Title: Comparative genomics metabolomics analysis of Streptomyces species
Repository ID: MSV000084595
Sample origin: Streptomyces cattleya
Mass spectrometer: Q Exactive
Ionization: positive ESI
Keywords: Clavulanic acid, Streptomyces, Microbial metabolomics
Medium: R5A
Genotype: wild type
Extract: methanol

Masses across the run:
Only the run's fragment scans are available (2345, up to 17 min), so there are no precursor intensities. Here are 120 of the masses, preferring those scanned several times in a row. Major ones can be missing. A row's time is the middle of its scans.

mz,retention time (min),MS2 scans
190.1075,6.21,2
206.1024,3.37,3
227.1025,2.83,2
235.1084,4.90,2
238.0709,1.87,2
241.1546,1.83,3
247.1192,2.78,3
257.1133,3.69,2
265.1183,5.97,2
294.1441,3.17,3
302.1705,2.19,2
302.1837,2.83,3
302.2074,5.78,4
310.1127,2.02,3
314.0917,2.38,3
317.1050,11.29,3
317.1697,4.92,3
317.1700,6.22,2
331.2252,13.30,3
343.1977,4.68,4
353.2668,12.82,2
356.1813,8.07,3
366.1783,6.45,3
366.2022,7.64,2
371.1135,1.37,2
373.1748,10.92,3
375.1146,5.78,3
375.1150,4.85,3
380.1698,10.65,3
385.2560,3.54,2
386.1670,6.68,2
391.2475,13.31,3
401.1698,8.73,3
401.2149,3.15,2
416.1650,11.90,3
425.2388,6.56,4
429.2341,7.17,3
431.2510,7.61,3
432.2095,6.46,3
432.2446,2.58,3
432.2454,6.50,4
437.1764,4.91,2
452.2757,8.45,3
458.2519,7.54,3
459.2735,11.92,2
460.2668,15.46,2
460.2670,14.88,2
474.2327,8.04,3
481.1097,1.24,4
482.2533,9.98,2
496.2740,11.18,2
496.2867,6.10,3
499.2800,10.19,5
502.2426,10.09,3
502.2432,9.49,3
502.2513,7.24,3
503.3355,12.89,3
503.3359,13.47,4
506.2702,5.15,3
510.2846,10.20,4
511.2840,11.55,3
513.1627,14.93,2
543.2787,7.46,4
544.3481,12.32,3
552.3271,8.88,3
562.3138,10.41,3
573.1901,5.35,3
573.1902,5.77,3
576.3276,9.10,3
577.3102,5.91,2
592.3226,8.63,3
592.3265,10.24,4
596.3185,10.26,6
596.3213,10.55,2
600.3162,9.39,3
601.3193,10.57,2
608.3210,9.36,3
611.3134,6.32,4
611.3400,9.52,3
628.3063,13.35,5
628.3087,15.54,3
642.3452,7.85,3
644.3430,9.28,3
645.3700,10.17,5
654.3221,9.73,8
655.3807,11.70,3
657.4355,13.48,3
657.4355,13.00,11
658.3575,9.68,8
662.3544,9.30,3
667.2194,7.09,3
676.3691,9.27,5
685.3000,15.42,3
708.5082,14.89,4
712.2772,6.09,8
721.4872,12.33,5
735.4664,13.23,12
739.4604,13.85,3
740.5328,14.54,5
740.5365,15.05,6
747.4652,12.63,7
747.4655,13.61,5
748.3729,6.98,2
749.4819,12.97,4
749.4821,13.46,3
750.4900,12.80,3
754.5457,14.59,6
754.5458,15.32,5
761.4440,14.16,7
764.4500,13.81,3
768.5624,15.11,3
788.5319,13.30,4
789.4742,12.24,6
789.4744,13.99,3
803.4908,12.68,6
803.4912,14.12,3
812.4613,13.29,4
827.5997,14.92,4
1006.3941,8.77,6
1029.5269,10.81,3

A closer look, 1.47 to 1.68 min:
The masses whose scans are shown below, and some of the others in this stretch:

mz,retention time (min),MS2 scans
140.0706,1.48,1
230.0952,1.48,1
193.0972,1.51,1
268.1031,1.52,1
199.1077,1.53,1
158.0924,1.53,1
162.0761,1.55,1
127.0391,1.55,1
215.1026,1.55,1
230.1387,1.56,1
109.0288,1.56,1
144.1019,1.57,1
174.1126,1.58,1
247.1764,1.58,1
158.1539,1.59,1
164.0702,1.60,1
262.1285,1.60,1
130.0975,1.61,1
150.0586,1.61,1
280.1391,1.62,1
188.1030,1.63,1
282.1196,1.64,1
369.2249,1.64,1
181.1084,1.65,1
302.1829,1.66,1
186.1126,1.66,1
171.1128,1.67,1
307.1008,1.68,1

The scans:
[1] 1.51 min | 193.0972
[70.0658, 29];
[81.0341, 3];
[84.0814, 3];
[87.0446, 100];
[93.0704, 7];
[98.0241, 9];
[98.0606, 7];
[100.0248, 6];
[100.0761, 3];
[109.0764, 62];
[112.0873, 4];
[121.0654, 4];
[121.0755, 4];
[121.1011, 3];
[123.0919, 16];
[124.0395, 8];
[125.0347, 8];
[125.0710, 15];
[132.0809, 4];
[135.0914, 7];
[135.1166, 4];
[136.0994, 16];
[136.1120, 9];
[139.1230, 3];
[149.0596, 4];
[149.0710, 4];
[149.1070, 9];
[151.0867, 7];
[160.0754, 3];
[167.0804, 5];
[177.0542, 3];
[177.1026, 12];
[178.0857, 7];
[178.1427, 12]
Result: Composition C10H13N2O2+; not identified further.
Annotated peaks:
- 70.0658: C4H8N+ (C6H5NO2 lost)
- 87.0446: C4H7O2+ (C6H6N2 lost)
- 93.0704: C7H9+ (C3H4N2O2 lost)
- 98.0241: C4H4NO2+ (C6H9N lost)
- 98.0606: C5H8NO+ (C5H5NO lost)
- 109.0764: C6H9N2+ (C4H4O2 lost)
- 121.0654: C8H9O+ (C2H4N2O lost)
- 121.0755: C7H9N2+ (C3H4O2 lost)
- 123.0919: C7H11N2+ (C3H2O2 lost)
- 124.0395: C6H6NO2+ (C4H7N lost)
- 125.0347: C5H5N2O2+ (C5H8 lost)
- 125.0710: C6H9N2O+ (C4H4O lost)
- 135.0914: C8H11N2+ (C2H2O2 lost)
- 136.0994: C8H12N2+•
- 149.0596: C9H9O2+ (CH4N2 lost)
- 149.0710: C8H9N2O+ (C2H4O lost)
- 149.1070: C9H13N2+ (CO2 lost)
- 151.0867: C8H11N2O+ (C2H2O lost)

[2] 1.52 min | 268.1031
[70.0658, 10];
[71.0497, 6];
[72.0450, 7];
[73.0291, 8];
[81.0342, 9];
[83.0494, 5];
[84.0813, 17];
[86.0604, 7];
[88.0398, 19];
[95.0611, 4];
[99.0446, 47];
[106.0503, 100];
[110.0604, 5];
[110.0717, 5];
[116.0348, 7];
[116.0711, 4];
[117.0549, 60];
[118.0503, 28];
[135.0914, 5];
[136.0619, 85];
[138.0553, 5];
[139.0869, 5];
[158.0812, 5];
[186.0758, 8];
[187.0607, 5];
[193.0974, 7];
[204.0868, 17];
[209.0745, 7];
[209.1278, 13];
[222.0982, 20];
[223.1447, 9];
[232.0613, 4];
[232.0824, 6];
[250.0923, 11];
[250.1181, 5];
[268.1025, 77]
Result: C9H18NO8+; most likely C9H17NO8 as [M+H]+. No structure assigned. Class: Carboxylic acids and derivatives.
Annotated peaks:
- 70.0658: C4H8N+ (C5H10O8 lost)
- 71.0497: C4H7O+ (C5H11NO7 lost)
- 72.0450: C3H6NO+ (C6H12O7 lost)
- 73.0291: C3H5O2+ (C6H13NO6 lost)
- 81.0342: C5H5O+
- 83.0494: C5H7O+ (C4H11NO7 lost)
- 84.0813: C5H10N+ (C4H8O8 lost)
- 86.0604: C4H8NO+ (C5H10O7 lost)
- 88.0398: C3H6NO2+ (C6H12O6 lost)
- 99.0446: C5H7O2+ (C4H11NO6 lost)
- 106.0503: C3H8NO3+ (C6H10O5 lost)
- 110.0604: C6H8NO+
- 116.0348: C4H6NO3+ (C5H12O5 lost)
- 116.0711: C5H10NO2+ (C4H8O6 lost)
- 117.0549: C5H9O3+ (C4H9NO5 lost)
- 118.0503: C4H8NO3+ (C5H10O5 lost)
- 138.0553: C7H8NO2+
- 158.0812: C7H12NO3+ (C2H6O5 lost)
- 186.0758: C8H12NO4+
- 187.0607: C8H11O5+
- 204.0868: C8H14NO5+ (CH2O2 + H2O lost)
- 222.0982: C8H16NO6+ (CH2O2 lost)
- 232.0824: C9H14NO6+ (2 H2O lost)
- 250.0923: C9H16NO7+ (H2O lost)
- 268.1025: C9H18NO8+ precursor

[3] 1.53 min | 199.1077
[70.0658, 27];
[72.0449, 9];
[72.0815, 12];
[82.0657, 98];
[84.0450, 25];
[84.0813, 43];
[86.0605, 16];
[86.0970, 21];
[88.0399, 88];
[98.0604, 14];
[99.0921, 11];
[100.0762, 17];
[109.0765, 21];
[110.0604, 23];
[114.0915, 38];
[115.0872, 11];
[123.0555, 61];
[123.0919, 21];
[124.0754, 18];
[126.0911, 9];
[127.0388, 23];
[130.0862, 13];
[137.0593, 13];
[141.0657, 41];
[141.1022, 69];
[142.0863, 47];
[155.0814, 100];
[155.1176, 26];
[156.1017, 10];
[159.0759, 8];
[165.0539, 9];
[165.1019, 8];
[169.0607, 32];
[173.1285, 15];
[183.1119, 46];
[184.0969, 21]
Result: C9H15N2O3+; most likely C9H14N2O3 as [M+H]+. No structure assigned.
Annotated peaks:
- 70.0658: C4H8N+ (C5H7NO3 lost)
- 72.0449: C3H6NO+ (C6H9NO2 lost)
- 72.0815: C4H10N+ (C5H5NO3 lost)
- 82.0657: C5H8N+ (C4H7NO3 lost)
- 84.0450: C4H6NO+ (C5H9NO2 lost)
- 84.0813: C5H10N+ (C4H5NO3 lost)
- 86.0605: C4H8NO+ (C5H7NO2 lost)
- 86.0970: C5H12N+ (C4H3NO3 lost)
- 88.0399: C3H6NO2+ (C6H9NO lost)
- 98.0604: C5H8NO+ (C4H7NO2 lost)
- 99.0921: C5H11N2+ (C4H4O3 lost)
- 100.0762: C5H10NO+ (C4H5NO2 lost)
- 109.0765: C6H9N2+ (C3H6O3 lost)
- 110.0604: C6H8NO+ (C3H7NO2 lost)
- 114.0915: C6H12NO+ (C3H3NO2 lost)
- 115.0872: C5H11N2O+ (C4H4O2 lost)
- 123.0555: C6H7N2O+ (C3H8O2 lost)
- 123.0919: C7H11N2+ (C2H4O3 lost)
- 124.0754: C7H10NO+ (C2H5NO2 lost)
- 126.0911: C7H12NO+ (C2H3NO2 lost)
- 127.0388: C6H7O3+ (C3H8N2 lost)
- 130.0862: C6H12NO2+ (C3H3NO lost)
- 137.0593: C8H9O2+ (CH6N2O lost)
- 141.0657: C6H9N2O2+ (C3H6O lost)
- 141.1022: C7H13N2O+ (C2H2O2 lost)
- 142.0863: C7H12NO2+ (C2H3NO lost)
- 155.0814: C7H11N2O2+ (C2H4O lost)
- 155.1176: C8H15N2O+ (CO2 lost)
- 156.1017: C8H14NO2+ (HNCO lost)
- 159.0759: C6H11N2O3+ (C3H4 lost)
- 169.0607: C7H9N2O3+ (C2H6 lost)

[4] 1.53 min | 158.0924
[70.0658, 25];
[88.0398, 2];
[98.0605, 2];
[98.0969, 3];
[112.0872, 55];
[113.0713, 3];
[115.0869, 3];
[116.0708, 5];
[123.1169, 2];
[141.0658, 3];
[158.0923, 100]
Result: C6H12N3O2+; most likely C6H11N3O2 as [M+H]+. No structure assigned. Class: Carboxylic acids and derivatives.
Annotated peaks:
- 70.0658: C4H8N+ (C2H4N2O2 lost)
- 88.0398: C3H6NO2+ (C3H6N2 lost)
- 112.0872: C5H10N3+ (CH2O2 lost)
- 113.0713: C5H9N2O+ (CH3NO lost)
- 115.0869: C5H11N2O+ (HNCO lost)
- 116.0708: C5H10NO2+ (CH2N2 lost)
- 141.0658: C6H9N2O2+ (NH3 lost)
- 158.0923: C6H12N3O2+ precursor
Possible structures for C6H11N3O2 [M+H]+ (probability):
- 2-amino-5-(cyanoamino)pentanoic acid, N#CNCCCC(N)C(=O)O (0.26)
- NC1=NCCCC(C(=O)O)N1 (0.23)
- 2-amino-2-(propyliminomethylimino)acetic acid, CCCN=CN=C(N)C(=O)O (0.04)
- not listed (0.47)

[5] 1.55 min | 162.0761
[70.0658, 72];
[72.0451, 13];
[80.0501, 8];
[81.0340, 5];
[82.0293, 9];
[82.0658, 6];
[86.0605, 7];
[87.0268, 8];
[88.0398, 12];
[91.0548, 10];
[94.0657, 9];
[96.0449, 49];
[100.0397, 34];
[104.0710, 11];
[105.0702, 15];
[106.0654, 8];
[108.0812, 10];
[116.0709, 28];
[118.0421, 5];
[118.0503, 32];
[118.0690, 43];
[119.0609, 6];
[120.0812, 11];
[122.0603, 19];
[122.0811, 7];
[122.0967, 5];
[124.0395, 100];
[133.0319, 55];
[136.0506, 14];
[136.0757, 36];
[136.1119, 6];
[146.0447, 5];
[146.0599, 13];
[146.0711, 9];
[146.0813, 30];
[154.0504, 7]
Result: C6H12NO4+; most likely C6H11NO4 as [M+H]+. No structure assigned.

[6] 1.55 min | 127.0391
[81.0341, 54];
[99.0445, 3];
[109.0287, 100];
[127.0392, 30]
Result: Composition C6H7O3+; not identified further.
Annotated peaks:
- 81.0341: C5H5O+ (CH2O2 lost)
- 109.0287: C6H5O2+ (H2O lost)
- 127.0392: C6H7O3+ precursor

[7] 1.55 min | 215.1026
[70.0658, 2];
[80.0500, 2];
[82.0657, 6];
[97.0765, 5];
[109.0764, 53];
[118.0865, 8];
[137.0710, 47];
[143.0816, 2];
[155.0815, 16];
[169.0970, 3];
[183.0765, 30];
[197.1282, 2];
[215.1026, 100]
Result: C9H15N2O4+; most likely C9H14N2O4 as [M+H]+. No structure assigned.
Annotated peaks:
- 82.0657: C5H8N+ (C4H7NO4 lost)
- 97.0765: C5H9N2+ (C4H6O4 lost)
- 109.0764: C6H9N2+ (C3H6O4 lost)
- 118.0865: C5H12NO2+ (C4H3NO2 lost)
- 137.0710: C7H9N2O+ (C2H6O3 lost)
- 155.0815: C7H11N2O2+ (C2H4O2 lost)
- 169.0970: C8H13N2O2+ (CH2O2 lost)
- 183.0765: C8H11N2O3+ (CH4O lost)
- 215.1026: C9H15N2O4+ precursor

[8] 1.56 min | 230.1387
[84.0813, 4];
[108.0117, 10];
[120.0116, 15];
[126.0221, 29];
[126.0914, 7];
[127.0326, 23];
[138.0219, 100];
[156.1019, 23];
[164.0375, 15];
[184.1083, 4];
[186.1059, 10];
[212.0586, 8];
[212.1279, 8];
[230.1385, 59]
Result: Tentative composition C11H20NO4+. Some main peaks are unassigned, so the spectrum may be mixed.

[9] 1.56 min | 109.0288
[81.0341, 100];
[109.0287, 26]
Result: Composition C6H5O2+; not identified further.
Annotated peaks:
- 81.0341: C5H5O+ (CO lost)
- 109.0287: C6H5O2+ precursor

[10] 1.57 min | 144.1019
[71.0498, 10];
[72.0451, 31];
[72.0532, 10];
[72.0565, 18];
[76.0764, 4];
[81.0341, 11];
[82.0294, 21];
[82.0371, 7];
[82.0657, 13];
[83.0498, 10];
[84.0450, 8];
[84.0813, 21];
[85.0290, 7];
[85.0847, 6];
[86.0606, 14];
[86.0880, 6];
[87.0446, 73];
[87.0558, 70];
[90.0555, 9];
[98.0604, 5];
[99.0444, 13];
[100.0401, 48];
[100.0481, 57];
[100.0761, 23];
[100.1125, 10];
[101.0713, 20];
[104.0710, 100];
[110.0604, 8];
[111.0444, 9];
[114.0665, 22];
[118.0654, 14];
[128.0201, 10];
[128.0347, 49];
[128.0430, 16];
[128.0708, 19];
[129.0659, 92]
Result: Composition C7H14NO2+; not identified further.
Annotated peaks:
- 71.0498: C4H7O+ (C3H7NO lost)
- 72.0451: C3H6NO+ (C4H8O lost)
- 76.0764: C3H10NO+ (C4H4O lost)
- 81.0341: C5H5O+
- 82.0294: C4H4NO+
- 82.0657: C5H8N+ (C2H6O2 lost)
- 83.0498: C5H7O+ (C2H7NO lost)
- 84.0450: C4H6NO+ (C3H8O lost)
- 84.0813: C5H10N+ (C2H4O2 lost)
- 85.0290: C4H5O2+ (C3H9N lost)
- 86.0606: C4H8NO+ (C3H6O lost)
- 87.0446: C4H7O2+ (C3H7N lost)
- 90.0555: C3H8NO2+ (C4H6 lost)
- 98.0604: C5H8NO+ (C2H6O lost)
- 99.0444: C5H7O2+ (C2H7N lost)
- 100.0401: C4H6NO2+ (C3H8 lost)
- 100.0761: C5H10NO+ (C2H4O lost)
- 100.1125: C6H14N+ (CO2 lost)
- 104.0710: C4H10NO2+ (C3H4 lost)
- 110.0604: C6H8NO+
- 128.0708: C6H10NO2+ (CH4 lost)

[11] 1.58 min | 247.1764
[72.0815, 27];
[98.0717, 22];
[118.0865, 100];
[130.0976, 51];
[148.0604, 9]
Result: Tentative formulas, best first: C10H23N4O3+ 0.61. The first would be C10H22N4O3 as [M+H]+. Under C10H23N4O3+: peaks explained: 130.0976 C5H12N3O+, 118.0865 C5H12NO2+, 98.0717 C4H8N3+, 72.0815 C4H10N+.

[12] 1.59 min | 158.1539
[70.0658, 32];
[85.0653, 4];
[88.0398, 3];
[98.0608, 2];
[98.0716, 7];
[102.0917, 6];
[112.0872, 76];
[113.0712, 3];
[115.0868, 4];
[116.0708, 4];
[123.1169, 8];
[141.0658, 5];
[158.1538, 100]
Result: C9H20NO+; most likely C9H19NO as [M+H]+. No structure assigned.

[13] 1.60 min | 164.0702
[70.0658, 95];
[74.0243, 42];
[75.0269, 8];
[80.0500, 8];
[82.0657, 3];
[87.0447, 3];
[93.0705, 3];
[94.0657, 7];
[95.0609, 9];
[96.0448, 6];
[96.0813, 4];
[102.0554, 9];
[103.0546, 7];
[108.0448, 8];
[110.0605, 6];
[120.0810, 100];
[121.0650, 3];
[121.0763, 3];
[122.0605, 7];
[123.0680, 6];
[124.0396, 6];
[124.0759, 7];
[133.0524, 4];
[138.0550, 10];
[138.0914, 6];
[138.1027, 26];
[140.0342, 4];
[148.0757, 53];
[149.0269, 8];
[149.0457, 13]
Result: Composition C9H10NO2+; not identified further.

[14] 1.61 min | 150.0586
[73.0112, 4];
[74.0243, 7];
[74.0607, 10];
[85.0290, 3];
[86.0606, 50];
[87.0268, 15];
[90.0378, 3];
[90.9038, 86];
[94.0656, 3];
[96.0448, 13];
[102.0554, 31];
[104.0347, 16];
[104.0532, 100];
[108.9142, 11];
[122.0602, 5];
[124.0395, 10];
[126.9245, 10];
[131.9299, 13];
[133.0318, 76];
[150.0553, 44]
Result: Tentatively Methionine, CSCCC(N)C(=O)O (C5H11NO2S, [M+H]+). Class: Carboxylic acids and derivatives.
Annotated peaks:
- 74.0243: C2H4NO2+ (C3H8S lost)
- 74.0607: C3H8NO+ (C2H4OS lost)
- 86.0606: C4H8NO+ (CH4OS lost)
- 87.0268: C4H7S+ (CH5NO2 lost)
- 96.0448: C5H6NO+
- 102.0554: C4H8NO2+ (CH4S lost)
- 104.0532: C4H10NS+ (CH2O2 lost)
- 133.0318: C5H9O2S+ (NH3 lost)
Possible structures for C5H11NO2S [M+H]+ (probability):
- Methionine, CSCCC(N)C(=O)O (0.57)
- not listed (0.43)

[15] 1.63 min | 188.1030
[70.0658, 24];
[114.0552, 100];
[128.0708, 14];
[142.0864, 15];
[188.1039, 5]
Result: C7H14N3O3+; most likely C7H13N3O3 as [M+H]+. No structure assigned.
Annotated peaks:
- 70.0658: C4H8N+ (C3H6N2O3 lost)
- 114.0552: C5H8NO2+ (C2H6N2O lost)
- 128.0708: C6H10NO2+ (CH4N2O lost)
- 188.1039: C7H14N3O3+ precursor
Possible structures for C7H13N3O3 [M+H]+ (probability):
- 5-(3-methylguanidino)-2-oxopentanoate, CNC(=N)NCCCC(=O)C(=O)O (0.15)
- not listed (0.85)

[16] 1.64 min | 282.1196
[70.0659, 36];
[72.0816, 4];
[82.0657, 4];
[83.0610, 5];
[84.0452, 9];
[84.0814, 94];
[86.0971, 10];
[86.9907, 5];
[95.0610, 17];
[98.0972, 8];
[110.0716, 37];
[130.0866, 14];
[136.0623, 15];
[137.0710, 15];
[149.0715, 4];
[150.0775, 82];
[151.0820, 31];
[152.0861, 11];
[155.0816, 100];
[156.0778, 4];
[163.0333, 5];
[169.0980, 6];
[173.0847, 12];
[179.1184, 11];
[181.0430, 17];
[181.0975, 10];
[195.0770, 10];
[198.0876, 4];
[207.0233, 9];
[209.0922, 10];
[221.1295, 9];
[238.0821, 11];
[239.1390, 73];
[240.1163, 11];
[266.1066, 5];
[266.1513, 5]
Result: Tentative composition C11H16N5O4+.
Annotated peaks:
- 70.0659: C4H8N+
- 72.0816: C4H10N+
- 82.0657: C5H8N+
- 83.0610: C4H7N2+ (C7H9N3O4 lost)
- 84.0452: C4H6NO+ (C7H10N4O3 lost)
- 84.0814: C5H10N+ (C6H6N4O4 lost)
- 86.0971: C5H12N+ (C6H4N4O4 lost)
- 95.0610: C5H7N2+ (C6H9N3O4 lost)
- 98.0972: C6H12N+ (C5H4N4O4 lost)
- 110.0716: C5H8N3+ (C6H8N2O4 lost)
- 130.0866: C6H12NO2+ (C5H4N4O2 lost)
- 136.0623: C5H6N5+ (C6H10O4 lost)
- 137.0710: C7H9N2O+ (C4H7N3O3 lost)
- 149.0715: C8H9N2O+ (C3H7N3O3 lost)
- 150.0775: C6H8N5+ (C5H8O4 lost)
- 155.0816: C7H11N2O2+ (C4H5N3O2 lost)
- 156.0778: C6H10N3O2+ (C5H6N2O2 lost)
- 169.0980: C8H13N2O2+ (C3H3N3O2 lost)
- 179.1184: C10H15N2O+ (CHN3O3 lost)
- 181.0975: C9H13N2O2+ (C2H3N3O2 lost)
- 195.0770: C9H11N2O3+ (C2H5N3O lost)
- 198.0876: C8H12N3O3+ (C3H4N2O lost)
- 209.0922: C10H13N2O3+ (CH3N3O lost)
- 238.0821: C10H12N3O4+ (CH4N2 lost)

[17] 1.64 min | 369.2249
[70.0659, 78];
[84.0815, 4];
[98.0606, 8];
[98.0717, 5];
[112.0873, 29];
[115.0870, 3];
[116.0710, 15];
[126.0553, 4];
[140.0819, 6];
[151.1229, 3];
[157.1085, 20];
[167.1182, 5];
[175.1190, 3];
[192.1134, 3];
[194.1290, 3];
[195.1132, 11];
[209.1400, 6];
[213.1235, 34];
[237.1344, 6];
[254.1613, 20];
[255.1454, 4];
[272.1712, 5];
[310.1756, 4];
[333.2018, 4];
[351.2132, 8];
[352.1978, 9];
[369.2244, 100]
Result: Likely H-arg-pro-pro-oh sulfate salt, NC(N)=NCCCC(N)C(=O)N1CCCC1C(=O)N1CCCC1C(=O)O or a close isomer (C16H28N6O4, [M+H]+). Class: Polypeptides.
Annotated peaks:
- 70.0659: C4H8N+
- 84.0815: C5H10N+
- 98.0606: C5H8NO+
- 98.0717: C4H8N3+
- 112.0873: C5H10N3+
- 116.0710: C5H10NO2+
- 126.0553: C6H8NO2+
- 140.0819: C6H10N3O+
- 151.1229: C9H15N2+
- 157.1085: C6H13N4O+
- 167.1182: C9H15N2O+
- 195.1132: C10H15N2O2+ (C6H14N4O2 lost)
- 209.1400: C10H17N4O+ (C6H12N2O3 lost)
- 213.1235: C10H17N2O3+ (C6H12N4O lost)
- 237.1344: C11H17N4O2+ (C5H12N2O2 lost)
- 254.1613: C11H20N5O2+ (C5H9NO2 lost)
- 255.1454: C11H19N4O3+ (C5H10N2O lost)
- 272.1712: C11H22N5O3+ (C5H7NO lost)
- 352.1978: C16H26N5O4+ (NH3 lost)
- 369.2244: C16H29N6O4+ precursor

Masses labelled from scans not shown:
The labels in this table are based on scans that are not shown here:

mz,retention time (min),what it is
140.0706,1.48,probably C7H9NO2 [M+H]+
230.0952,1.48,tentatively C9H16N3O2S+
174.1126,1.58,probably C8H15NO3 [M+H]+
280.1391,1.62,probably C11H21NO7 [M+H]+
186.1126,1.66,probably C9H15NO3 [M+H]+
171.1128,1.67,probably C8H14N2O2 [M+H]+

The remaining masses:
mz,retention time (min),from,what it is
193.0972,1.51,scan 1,C10H13N2O2+
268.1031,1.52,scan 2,probably C9H17NO8 [M+H]+
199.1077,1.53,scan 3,probably C9H14N2O3 [M+H]+
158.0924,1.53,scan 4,probably C6H11N3O2 [M+H]+
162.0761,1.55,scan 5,probably C6H11NO4 [M+H]+
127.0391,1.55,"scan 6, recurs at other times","C6H7O3+ (perhaps background, or a peak's tail)"
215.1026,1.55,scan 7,probably C9H14N2O4 [M+H]+
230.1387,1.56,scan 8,tentatively C11H20NO4+ (the spectrum may be mixed)
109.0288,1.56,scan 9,C6H5O2+
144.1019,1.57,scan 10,C7H14NO2+
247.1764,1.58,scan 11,no label
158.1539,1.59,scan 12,probably C9H19NO [M+H]+
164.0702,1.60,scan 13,probably C9H10NO2+
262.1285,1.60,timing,probably [M+H-H2O]+ of the molecule that gives 280.1391 (C11H21NO7)
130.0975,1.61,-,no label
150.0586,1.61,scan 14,"tentatively Methionine, C5H11NO2S [M+H]+"
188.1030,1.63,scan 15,probably C7H13N3O3 [M+H]+
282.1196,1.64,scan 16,tentatively C11H16N5O4+
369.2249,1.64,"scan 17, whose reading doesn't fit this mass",no label
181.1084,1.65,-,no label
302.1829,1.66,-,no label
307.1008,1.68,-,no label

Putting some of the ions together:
- At 1.62 min, 2 masses probably come from one molecule, C11H21NO7: 280.1391 [M+H]+ and 262.1285 [M+H-H2O]+.